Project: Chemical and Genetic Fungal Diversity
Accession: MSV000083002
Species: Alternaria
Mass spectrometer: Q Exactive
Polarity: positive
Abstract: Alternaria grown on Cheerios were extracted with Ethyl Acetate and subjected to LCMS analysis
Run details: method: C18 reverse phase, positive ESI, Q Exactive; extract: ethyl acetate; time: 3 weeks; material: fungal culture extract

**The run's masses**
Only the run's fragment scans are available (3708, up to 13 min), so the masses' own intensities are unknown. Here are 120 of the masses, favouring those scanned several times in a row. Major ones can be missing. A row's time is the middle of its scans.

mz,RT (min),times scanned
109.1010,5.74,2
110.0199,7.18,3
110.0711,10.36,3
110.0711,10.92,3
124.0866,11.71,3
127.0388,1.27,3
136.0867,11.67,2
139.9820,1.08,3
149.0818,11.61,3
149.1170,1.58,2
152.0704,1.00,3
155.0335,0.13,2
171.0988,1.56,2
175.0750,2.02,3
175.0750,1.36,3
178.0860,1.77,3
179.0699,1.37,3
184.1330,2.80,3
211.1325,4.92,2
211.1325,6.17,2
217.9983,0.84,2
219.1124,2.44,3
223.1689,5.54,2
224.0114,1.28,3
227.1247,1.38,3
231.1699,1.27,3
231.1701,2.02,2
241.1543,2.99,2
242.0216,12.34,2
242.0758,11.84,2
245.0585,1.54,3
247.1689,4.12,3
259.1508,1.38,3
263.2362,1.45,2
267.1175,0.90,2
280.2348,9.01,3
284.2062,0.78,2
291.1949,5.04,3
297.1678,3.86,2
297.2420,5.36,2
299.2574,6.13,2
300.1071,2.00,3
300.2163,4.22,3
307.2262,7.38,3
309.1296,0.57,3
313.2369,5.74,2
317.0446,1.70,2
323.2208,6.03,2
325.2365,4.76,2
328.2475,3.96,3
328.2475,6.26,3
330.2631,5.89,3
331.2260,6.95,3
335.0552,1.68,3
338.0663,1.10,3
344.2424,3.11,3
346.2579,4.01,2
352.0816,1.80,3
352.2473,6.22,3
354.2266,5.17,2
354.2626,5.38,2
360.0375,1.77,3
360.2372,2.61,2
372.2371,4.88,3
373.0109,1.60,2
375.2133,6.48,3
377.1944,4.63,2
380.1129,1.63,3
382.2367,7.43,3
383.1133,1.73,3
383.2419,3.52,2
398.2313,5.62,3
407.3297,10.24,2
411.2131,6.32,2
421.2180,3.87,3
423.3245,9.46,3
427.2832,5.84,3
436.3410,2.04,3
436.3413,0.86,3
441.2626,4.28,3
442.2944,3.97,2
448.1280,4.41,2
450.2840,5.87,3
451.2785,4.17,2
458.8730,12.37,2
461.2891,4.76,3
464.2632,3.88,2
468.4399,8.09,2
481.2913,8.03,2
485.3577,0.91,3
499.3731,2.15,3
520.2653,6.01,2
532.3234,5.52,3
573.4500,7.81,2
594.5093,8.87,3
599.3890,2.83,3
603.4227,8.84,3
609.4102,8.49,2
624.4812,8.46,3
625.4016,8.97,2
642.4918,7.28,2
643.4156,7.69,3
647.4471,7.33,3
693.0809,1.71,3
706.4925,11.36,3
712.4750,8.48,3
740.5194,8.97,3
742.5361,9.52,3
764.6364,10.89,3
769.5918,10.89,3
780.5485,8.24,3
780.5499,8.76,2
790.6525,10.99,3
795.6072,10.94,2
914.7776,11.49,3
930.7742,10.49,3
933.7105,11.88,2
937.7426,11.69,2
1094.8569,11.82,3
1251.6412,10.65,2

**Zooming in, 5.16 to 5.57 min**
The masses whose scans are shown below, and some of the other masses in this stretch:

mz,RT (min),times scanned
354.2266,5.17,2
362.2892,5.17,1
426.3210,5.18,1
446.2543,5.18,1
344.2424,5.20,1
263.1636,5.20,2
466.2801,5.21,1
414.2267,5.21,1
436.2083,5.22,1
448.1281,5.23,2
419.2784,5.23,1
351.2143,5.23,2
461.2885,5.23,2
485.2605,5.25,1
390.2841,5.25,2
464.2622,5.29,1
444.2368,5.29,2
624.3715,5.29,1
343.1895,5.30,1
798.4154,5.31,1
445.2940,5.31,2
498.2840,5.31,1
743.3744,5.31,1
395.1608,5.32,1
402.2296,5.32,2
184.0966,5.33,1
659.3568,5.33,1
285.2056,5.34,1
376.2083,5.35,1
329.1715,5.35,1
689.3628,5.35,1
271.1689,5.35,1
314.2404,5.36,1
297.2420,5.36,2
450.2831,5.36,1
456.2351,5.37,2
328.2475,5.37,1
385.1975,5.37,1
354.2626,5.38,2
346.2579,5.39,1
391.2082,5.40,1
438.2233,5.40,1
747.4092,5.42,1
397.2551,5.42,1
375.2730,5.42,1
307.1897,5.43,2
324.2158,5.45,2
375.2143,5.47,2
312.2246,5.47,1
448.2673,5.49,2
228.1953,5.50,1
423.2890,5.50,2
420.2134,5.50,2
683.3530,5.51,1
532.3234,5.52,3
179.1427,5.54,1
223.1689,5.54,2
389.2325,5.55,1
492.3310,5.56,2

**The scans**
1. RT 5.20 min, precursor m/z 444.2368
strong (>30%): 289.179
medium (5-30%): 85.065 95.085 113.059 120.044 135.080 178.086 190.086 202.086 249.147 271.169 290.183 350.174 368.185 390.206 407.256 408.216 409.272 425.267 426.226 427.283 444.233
Ion C25H34NO6+, likely [M+H]+ of C25H33NO6; structure open. Estimated probability 0.84.
Peak formulas, by exact mass: 85.065 C5H9O+ | 95.085 C7H11+ | 113.059 C6H9O2+ | 120.044 C7H6NO+ | 135.080 C9H11O+ | 178.086 C10H12NO2+ | 190.086 C11H12NO2+ | 202.086 C12H12NO2+ | 249.147 C15H21O3+ | 271.169 C18H23O2+ | 289.179 C18H25O3+ | 350.174 C22H24NO3+ | 368.185 C22H26NO4+ (C3H8O2 lost) | 390.206 C25H28NO3+ (3 H2O lost) | 408.216 C25H30NO4+ (2 H2O lost) | 426.226 C25H32NO5+ (H2O lost) | 444.233 C25H34NO6+ (precursor)

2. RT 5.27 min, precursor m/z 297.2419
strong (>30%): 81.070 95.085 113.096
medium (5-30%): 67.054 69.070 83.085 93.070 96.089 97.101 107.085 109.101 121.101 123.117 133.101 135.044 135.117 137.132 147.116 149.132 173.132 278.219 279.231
Tentatively the lipid FA 18:1;O2 (C18H34O4, [M+H-H2O]+). Estimated probability 0.54.
Peak formulas, by exact mass: 67.054 C5H7+ | 69.070 C5H9+ | 81.070 C6H9+ | 83.085 C6H11+ | 93.070 C7H9+ | 95.085 C7H11+ | 97.101 C7H13+ | 107.085 C8H11+ | 109.101 C8H13+ | 113.096 C7H13O+ | 123.117 C9H15+ | 135.117 C10H15+ | 137.132 C10H17+ | 147.116 C11H15+ | 149.132 C11H17+ | 279.231 C18H31O2+ (H2O lost)

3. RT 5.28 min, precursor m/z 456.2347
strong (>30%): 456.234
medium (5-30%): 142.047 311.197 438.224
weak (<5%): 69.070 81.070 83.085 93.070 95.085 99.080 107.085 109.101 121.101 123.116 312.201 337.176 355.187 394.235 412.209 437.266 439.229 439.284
Ion C24H35NNaO6+, likely [M+Na]+ of C24H35NO6; structure open. Estimated probability 0.88.
Peak formulas, by exact mass: 69.070 C5H9+ | 81.070 C6H9+ | 83.085 C6H11+ | 93.070 C7H9+ | 95.085 C7H11+ | 99.080 C6H11O+ | 107.085 C8H11+ | 109.101 C8H13+ | 123.116 C9H15+ | 142.047 C4H9NNaO3+ | 311.197 C19H28NaO2+ | 337.176 C20H26NaO3+ | 355.187 C20H28NaO4+ | 394.235 C23H33NNaO3+ (CH2O3 lost) | 412.209 C22H31NNaO5+ (C2H4O lost) | 438.224 C24H33NNaO5+ (H2O lost) | 456.234 C24H35NNaO6+ (precursor)

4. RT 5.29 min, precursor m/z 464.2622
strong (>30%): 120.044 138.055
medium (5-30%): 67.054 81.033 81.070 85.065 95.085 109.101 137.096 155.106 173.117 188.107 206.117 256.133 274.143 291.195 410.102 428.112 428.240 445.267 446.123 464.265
Ion formula probably C25H38NO7+. Estimated probability 0.78.
Peak formulas, by exact mass: 67.054 C5H7+ | 81.033 C5H5O+ | 81.070 C6H9+ | 85.065 C5H9O+ | 95.085 C7H11+ | 109.101 C8H13+ | 120.044 C7H6NO+ | 137.096 C9H13O+ | 138.055 C7H8NO2+ | 155.106 C9H15O2+ | 173.117 C9H17O3+ | 188.107 C12H14NO+ | 206.117 C12H16NO2+ | 256.133 C16H18NO2+ | 274.143 C16H20NO3+ | 291.195 C18H27O3+ | 464.265 C25H38NO7+ (precursor)

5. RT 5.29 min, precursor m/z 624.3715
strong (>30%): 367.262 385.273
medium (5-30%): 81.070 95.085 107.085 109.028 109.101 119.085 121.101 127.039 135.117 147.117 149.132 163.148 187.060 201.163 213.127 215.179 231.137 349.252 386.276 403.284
Formula candidates: C33H54NO10+ 0.14. Small ions: 163.148 C12H19+, 149.132 C11H17+, 147.117 C11H15+, 135.117 C10H15+, 127.039 C6H7O3+, 119.085 C9H11+, 109.101 C8H13+, 109.028 C6H5O2+, 107.085 C8H11+, 95.085 C7H11+, 81.070 C6H9+.

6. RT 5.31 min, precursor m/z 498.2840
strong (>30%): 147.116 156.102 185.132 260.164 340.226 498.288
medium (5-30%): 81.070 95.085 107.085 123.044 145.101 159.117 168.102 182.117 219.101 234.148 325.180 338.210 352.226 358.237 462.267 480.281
Formula candidates: C29H40NO6+ 0.83. Under C29H40NO6+: peaks explained: 358.237 C22H32NO3+, 352.226 C23H30NO2+, 340.226 C22H30NO2+, 338.210 C22H28NO2+, 325.180 C21H25O3+, 260.164 C16H22NO2+, 234.148 C14H20NO2+, 219.101 C13H15O3+, 185.132 C14H17+, 182.117 C10H16NO2+, 168.102 C9H14NO2+, 159.117 C12H15+, 156.102 C8H14NO2+, 147.116 C11H15+, 145.101 C11H13+, 123.044 C7H7O2+, 107.085 C8H11+, 95.085 C7H11+, 81.070 C6H9+. Neutral losses: C6H10O4 to 352.226.

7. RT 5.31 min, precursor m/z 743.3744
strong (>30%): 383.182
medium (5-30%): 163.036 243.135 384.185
Ion formula probably C42H56NaO10+. Estimated probability 0.87. Likely class: Naphthopyrans.
Peak formulas, by exact mass: 163.036 C7H8NaO3+ | 243.135 C14H20NaO2+ | 383.182 C21H28NaO5+

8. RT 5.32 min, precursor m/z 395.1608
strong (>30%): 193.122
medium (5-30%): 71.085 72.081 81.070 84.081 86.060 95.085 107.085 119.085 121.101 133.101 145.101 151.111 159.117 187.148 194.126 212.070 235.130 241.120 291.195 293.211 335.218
Small ions: 159.117 C12H15+, 151.111 C10H15O+, 145.101 C11H13+, 119.085 C9H11+, 107.085 C8H11+, 95.085 C7H11+, 86.060 C4H8NO+, 84.081 C5H10N+, 81.070 C6H9+, 72.081 C4H10N+, 71.085 C5H11+.

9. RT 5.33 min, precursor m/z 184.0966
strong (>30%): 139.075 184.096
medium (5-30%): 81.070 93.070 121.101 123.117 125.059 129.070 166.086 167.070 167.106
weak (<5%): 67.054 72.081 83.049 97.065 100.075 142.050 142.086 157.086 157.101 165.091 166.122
Ion C9H14NO3+, likely [M+H]+ of C9H13NO3; structure open. Estimated probability 0.91.
Peak formulas, by exact mass: 67.054 C5H7+ | 72.081 C4H10N+ | 81.070 C6H9+ | 83.049 C5H7O+ | 93.070 C7H9+ (C2H5NO3 lost) | 97.065 C6H9O+ (C3H5NO2 lost) | 100.075 C5H10NO+ (C4H4O2 lost) | 125.059 C7H9O2+ (C2H5NO lost) | 139.075 C8H11O2+ (CH3NO lost) | 142.050 C6H8NO3+ (C3H6 lost) | 142.086 C7H12NO2+ (C2H2O lost) | 157.086 C8H13O3+ (HCN lost) | 166.086 C9H12NO2+ (H2O lost) | 167.070 C9H11O3+ (NH3 lost) | 184.096 C9H14NO3+ (precursor)
Ranked candidates for C9H13NO3 [M+H]+: 3-Aipta, CC(=O)C1=C(O)C(C(C)C)NC1=O (19%) | other (81%)

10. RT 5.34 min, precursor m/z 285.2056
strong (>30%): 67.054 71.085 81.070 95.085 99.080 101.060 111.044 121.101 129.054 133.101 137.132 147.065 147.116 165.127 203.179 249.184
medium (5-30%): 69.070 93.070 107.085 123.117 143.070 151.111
The ion is C16H29O4+. Estimated probability 0.98.
Peak formulas, by exact mass: 67.054 C5H7+ | 69.070 C5H9+ | 71.085 C5H11+ | 81.070 C6H9+ | 93.070 C7H9+ | 95.085 C7H11+ | 99.080 C6H11O+ | 101.060 C5H9O2+ | 107.085 C8H11+ | 111.044 C6H7O2+ | 123.117 C9H15+ | 129.054 C6H9O3+ | 137.132 C10H17+ | 143.070 C7H11O3+ | 147.065 C6H11O4+ | 147.116 C11H15+ | 151.111 C10H15O+ | 165.127 C11H17O+ | 203.179 C15H23+ | 249.184 C16H25O2+ (2 H2O lost)

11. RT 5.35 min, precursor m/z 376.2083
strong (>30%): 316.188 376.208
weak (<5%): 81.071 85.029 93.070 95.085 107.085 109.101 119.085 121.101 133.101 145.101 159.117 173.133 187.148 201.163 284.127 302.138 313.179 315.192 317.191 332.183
Ion formula probably C19H31NNaO5+. A better scan would help confirm this. Estimated probability 0.81.
Peak formulas, by exact mass: 81.071 C6H9+ | 85.029 C4H5O2+ | 93.070 C7H9+ | 95.085 C7H11+ | 107.085 C8H11+ | 109.101 C8H13+ | 119.085 C9H11+ | 145.101 C11H13+ | 159.117 C12H15+ | 187.148 C14H19+ | 201.163 C15H21+ | 315.192 C18H28NaO3+ (CH3NO2 lost) | 316.188 C17H27NNaO3+ (C2H4O2 lost) | 332.183 C17H27NNaO4+ (C2H4O lost) | 376.208 C19H31NNaO5+ (precursor)

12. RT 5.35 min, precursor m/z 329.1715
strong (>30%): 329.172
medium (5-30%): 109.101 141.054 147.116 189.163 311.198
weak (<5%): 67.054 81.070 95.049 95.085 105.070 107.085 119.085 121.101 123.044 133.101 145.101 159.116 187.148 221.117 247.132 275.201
Ion C18H26NaO4+, likely [M+Na]+ of C18H26O4; structure open. Estimated probability 0.80.
Peak formulas, by exact mass: 67.054 C5H7+ | 81.070 C6H9+ | 95.049 C6H7O+ | 95.085 C7H11+ | 105.070 C8H9+ | 107.085 C8H11+ | 109.101 C8H13+ | 119.085 C9H11+ | 123.044 C7H7O2+ | 141.054 C7H9O3+ | 145.101 C11H13+ | 147.116 C11H15+ | 159.116 C12H15+ | 187.148 C14H19+ | 189.163 C14H21+ | 221.117 C13H17O3+ | 247.132 C15H19O3+ (C3H7NaO lost) | 329.172 C18H26NaO4+ (precursor)

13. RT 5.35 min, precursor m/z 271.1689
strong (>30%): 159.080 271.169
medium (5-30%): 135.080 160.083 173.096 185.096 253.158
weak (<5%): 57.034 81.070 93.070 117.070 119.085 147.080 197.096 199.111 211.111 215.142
The ion is C18H23O2+. Estimated probability 1.00.
Peak formulas, by exact mass: 57.034 C3H5O+ | 135.080 C9H11O+ | 159.080 C11H11O+ | 173.096 C12H13O+ (C6H10O lost) | 185.096 C13H13O+ (C5H10O lost) | 211.111 C15H15O+ (C3H8O lost) | 215.142 C15H19O+ (C3H4O lost) | 253.158 C18H21O+ (H2O lost) | 271.169 C18H23O2+ (precursor)

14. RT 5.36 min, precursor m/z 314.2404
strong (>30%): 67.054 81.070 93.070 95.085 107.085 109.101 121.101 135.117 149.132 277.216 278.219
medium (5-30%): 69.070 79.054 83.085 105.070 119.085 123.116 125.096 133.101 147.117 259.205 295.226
Ion formula probably C18H33O4+. The selected precursor is its M+1 isotope peak. Estimated probability 0.61.

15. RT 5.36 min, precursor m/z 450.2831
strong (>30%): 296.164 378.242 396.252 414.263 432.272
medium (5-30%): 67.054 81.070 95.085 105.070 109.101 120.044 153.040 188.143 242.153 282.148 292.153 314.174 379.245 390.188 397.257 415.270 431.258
Ion formula probably C25H40NO6+. Estimated probability 0.59.
Peak formulas, by exact mass: 67.054 C5H7+ | 81.070 C6H9+ | 95.085 C7H11+ | 105.070 C8H9+ | 109.101 C8H13+ | 120.044 C7H6NO+ | 188.143 C13H18N+ | 242.153 C16H20NO+ | 292.153 C16H22NO4+ | 378.242 C25H32NO2+ | 396.252 C25H34NO3+ (3 H2O lost) | 414.263 C25H36NO4+ (2 H2O lost) | 415.270 C25H37NO4+• | 432.272 C25H38NO5+ (H2O lost)

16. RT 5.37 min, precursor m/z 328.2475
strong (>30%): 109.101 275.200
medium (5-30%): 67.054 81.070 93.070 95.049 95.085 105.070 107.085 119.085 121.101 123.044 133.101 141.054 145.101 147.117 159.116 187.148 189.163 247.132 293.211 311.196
Ion C18H34NO4+, likely [M+NH4]+ of C18H30O4; structure open. Estimated probability 0.94.
Peak formulas, by exact mass: 67.054 C5H7+ | 81.070 C6H9+ | 93.070 C7H9+ | 95.049 C6H7O+ | 95.085 C7H11+ | 105.070 C8H9+ | 107.085 C8H11+ | 109.101 C8H13+ | 119.085 C9H11+ | 123.044 C7H7O2+ | 141.054 C7H9O3+ | 145.101 C11H13+ | 147.117 C11H15+ | 159.116 C12H15+ | 275.200 C18H27O2+ (2 H2O + NH3 lost) | 293.211 C18H29O3+ (H2O + NH3 lost)

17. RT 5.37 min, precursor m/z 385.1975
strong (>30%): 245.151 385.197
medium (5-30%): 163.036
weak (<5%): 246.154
Ion C21H30NaO5+, likely [M+Na]+ of C21H30O5; structure open. Estimated probability 0.72.
Peak formulas, by exact mass: 163.036 C7H8NaO3+ | 245.151 C14H22NaO2+ | 385.197 C21H30NaO5+ (precursor)
Ranked candidates for C21H30O5 [M+Na]+: Talarolutin A, CC1CC(=O)C2=C(O1)OC1(C)CCC3C(C)(C)C(O)CC(=O)C3(C)C1C2 (6%) | CC1CC(=O)C2=C(O1)OC1(C)CCC3(O)C(C)(C)CCC(=O)C3(C)C1C2 (4%) | other (90%)

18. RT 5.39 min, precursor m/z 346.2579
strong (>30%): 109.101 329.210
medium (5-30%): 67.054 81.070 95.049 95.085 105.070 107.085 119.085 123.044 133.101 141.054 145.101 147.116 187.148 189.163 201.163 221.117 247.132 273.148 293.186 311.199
Ion C18H36NO5+, likely [M+NH4]+ of C18H32O5; structure open. Estimated probability 0.90.
Peak formulas, by exact mass: 67.054 C5H7+ | 81.070 C6H9+ | 95.049 C6H7O+ | 95.085 C7H11+ | 105.070 C8H9+ | 107.085 C8H11+ | 109.101 C8H13+ | 119.085 C9H11+ | 123.044 C7H7O2+ | 141.054 C7H9O3+ | 145.101 C11H13+ | 147.116 C11H15+ | 187.148 C14H19+ | 189.163 C14H21+ | 201.163 C15H21+

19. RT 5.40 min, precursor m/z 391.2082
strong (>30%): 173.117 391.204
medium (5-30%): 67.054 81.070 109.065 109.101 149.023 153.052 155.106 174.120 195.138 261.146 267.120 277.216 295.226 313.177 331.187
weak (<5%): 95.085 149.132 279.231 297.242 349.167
Formula candidates: C20H32NaO6+ 0.12. Neutral losses: C2H4O2 to 331.187. Small ions: 173.117 C9H17O3+, 155.106 C9H15O2+, 149.132 C11H17+, 109.101 C8H13+, 109.065 C7H9O+, 95.085 C7H11+, 81.070 C6H9+, 67.054 C5H7+.

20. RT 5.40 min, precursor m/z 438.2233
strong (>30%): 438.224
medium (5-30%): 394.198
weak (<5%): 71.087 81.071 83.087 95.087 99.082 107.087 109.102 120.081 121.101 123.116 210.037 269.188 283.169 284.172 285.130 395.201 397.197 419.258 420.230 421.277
Ion C24H33NNaO5+, likely [M+Na]+ of C24H33NO5; structure open. A better scan would help confirm this. Estimated probability 0.81.
Peak formulas, by exact mass: 120.081 C8H10N+ | 210.037 C7H9NNaO5+ | 283.169 C19H23O2+ | 394.198 C22H29NNaO4+ (C2H4O lost) | 397.197 C22H30NaO5+ (C2H3N lost) | 438.224 C24H33NNaO5+ (precursor)

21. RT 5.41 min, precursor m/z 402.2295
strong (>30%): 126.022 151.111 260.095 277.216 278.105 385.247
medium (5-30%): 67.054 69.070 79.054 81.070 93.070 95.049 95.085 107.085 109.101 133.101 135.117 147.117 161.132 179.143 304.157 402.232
Tentatively the lipid FA 18:3;O amide of taurine (C20H35NO5S, [M+H]+). Estimated probability 0.58.
Peak formulas, by exact mass: 67.054 C5H7+ | 69.070 C5H9+ | 79.054 C6H7+ | 81.070 C6H9+ | 93.070 C7H9+ | 95.049 C6H7O+ | 95.085 C7H11+ | 107.085 C8H11+ | 109.101 C8H13+ | 126.022 C2H8NO3S+ | 135.117 C10H15+ | 147.117 C11H15+ | 151.111 C10H15O+ | 161.132 C12H17+ | 179.143 C12H19O+ | 260.095 C11H18NO4S+ | 277.216 C18H29O2+ | 278.105 C11H20NO5S+ | 304.157 C14H26NO4S+ (C6H10O lost) | 402.232 C20H36NO5S+ (precursor)

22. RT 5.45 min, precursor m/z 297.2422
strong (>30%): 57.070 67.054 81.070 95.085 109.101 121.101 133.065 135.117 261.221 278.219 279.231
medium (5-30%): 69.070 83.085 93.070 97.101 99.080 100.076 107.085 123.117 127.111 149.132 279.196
The ion is C18H33O3+. Possibly formed in the source. Estimated probability 1.00.
Peak formulas, by exact mass: 57.070 C4H9+ | 67.054 C5H7+ | 69.070 C5H9+ | 81.070 C6H9+ | 83.085 C6H11+ | 93.070 C7H9+ | 95.085 C7H11+ | 97.101 C7H13+ | 99.080 C6H11O+ | 107.085 C8H11+ | 109.101 C8H13+ | 123.117 C9H15+ | 127.111 C8H15O+ | 133.065 C9H9O+ | 135.117 C10H15+ | 149.132 C11H17+ | 261.221 C18H29O+ (2 H2O lost) | 279.231 C18H31O2+ (H2O lost)

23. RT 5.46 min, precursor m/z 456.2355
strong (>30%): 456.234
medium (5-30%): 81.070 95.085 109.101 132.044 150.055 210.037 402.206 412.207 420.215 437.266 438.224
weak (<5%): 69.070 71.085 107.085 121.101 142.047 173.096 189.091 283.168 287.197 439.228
Ion C24H35NNaO6+, likely [M+Na]+ of C24H35NO6; structure open. Estimated probability 0.93.
Peak formulas, by exact mass: 69.070 C5H9+ | 71.085 C5H11+ | 81.070 C6H9+ | 95.085 C7H11+ | 107.085 C8H11+ | 109.101 C8H13+ | 132.044 C8H6NO+ | 142.047 C4H9NNaO3+ | 150.055 C8H8NO2+ | 173.096 C12H13O+ | 189.091 C12H13O2+ | 210.037 C7H9NNaO5+ | 283.168 C19H23O2+ | 287.197 C17H28NaO2+ | 438.224 C24H33NNaO5+ (H2O lost) | 456.234 C24H35NNaO6+ (precursor)

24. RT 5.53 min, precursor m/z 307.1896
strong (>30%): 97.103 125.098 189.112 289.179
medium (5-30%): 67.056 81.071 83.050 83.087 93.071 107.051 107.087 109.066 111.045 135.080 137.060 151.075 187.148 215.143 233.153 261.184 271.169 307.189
Elutes with scan 12, and the two masses fit one molecule, C18H26O4, as [M+Na]+ there and [M+H]+ here. Tentatively the lipid FA 18:5;O2 (C18H26O4, [M+H]+). Estimated probability 0.65.
Peak formulas, by exact mass: 135.080 C9H11O+ | 137.060 C8H9O2+ | 151.075 C9H11O2+ | 187.148 C14H19+ | 189.112 C9H17O4+ | 215.143 C15H19O+ (C3H8O3 lost) | 233.153 C15H21O2+ (C3H6O2 lost) | 261.184 C17H25O2+ (CH2O2 lost) | 271.169 C18H23O2+ (2 H2O lost) | 289.179 C18H25O3+ (H2O lost) | 307.189 C18H27O4+ (precursor)

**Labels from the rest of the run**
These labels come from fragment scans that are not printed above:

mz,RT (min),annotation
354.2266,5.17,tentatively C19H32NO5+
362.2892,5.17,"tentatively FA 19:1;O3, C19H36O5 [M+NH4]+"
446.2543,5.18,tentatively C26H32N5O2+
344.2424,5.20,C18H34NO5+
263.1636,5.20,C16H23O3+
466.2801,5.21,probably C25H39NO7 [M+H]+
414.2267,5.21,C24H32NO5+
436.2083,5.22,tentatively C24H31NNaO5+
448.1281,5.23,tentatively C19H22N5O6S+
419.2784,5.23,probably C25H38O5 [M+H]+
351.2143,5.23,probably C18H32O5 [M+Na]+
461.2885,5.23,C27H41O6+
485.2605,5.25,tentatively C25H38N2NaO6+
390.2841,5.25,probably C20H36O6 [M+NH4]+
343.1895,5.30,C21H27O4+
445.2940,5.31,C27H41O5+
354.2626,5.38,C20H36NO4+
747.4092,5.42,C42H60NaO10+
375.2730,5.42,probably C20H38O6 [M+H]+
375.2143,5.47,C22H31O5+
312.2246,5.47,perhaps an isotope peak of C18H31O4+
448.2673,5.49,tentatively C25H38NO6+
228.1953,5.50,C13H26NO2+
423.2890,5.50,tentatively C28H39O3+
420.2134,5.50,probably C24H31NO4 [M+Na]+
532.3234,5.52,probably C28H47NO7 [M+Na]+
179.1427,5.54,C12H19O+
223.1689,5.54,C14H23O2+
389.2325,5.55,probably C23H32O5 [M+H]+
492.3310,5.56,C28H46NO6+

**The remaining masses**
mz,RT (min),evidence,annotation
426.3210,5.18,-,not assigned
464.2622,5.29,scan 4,tentatively C25H38NO7+
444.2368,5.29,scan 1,probably C25H33NO6 [M+H]+
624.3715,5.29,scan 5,not assigned
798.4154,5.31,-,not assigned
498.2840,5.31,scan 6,not assigned
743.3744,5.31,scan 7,tentatively C42H56NaO10+
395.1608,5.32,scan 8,not assigned
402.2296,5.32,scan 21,"tentatively FA 18:3;O amide of taurine, C20H35NO5S [M+H]+"
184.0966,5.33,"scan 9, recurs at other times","probably C9H13NO3 [M+H]+ (perhaps background, or a peak's tail)"
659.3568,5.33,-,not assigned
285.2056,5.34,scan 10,C16H29O4+
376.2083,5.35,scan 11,tentatively C19H31NNaO5+
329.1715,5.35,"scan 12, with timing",probably [M+Na]+ of the molecule that gives 307.1897 (tentatively FA 18:5;O2)
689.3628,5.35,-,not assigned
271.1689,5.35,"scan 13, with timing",probably [M+H-2H2O]+ of the molecule that gives 307.1897 (tentatively FA 18:5;O2)
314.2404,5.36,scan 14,perhaps an isotope peak of C18H33O4+
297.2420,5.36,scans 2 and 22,"tentatively FA 18:1;O2, C18H34O4 [M+H-H2O]+"
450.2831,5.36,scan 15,tentatively C25H40NO6+
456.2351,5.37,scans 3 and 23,probably C24H35NO6 [M+Na]+
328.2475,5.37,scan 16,probably C18H30O4 [M+NH4]+
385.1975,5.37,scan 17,probably C21H30O5 [M+Na]+
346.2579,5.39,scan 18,probably C18H32O5 [M+NH4]+
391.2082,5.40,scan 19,not assigned
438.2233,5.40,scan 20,probably C24H33NO5 [M+Na]+
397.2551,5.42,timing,probably [M+Na]+ of the molecule that gives 375.2730 (C20H38O6)
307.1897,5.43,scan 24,"tentatively FA 18:5;O2, C18H26O4 [M+H]+"
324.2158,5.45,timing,probably [M+NH4]+ of the molecule that gives 307.1897 (tentatively FA 18:5;O2)
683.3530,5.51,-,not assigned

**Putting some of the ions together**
- At 5.42 min, 2 masses probably come from one molecule, C20H38O6: 375.2730 [M+H]+ and 397.2551 [M+Na]+.
- At 5.43 min, 4 masses probably come from one molecule, tentatively FA 18:5;O2 (C18H26O4): 307.1897 [M+H]+, 329.1715 [M+Na]+, 324.2158 [M+NH4]+ and 271.1689 [M+H-2H2O]+.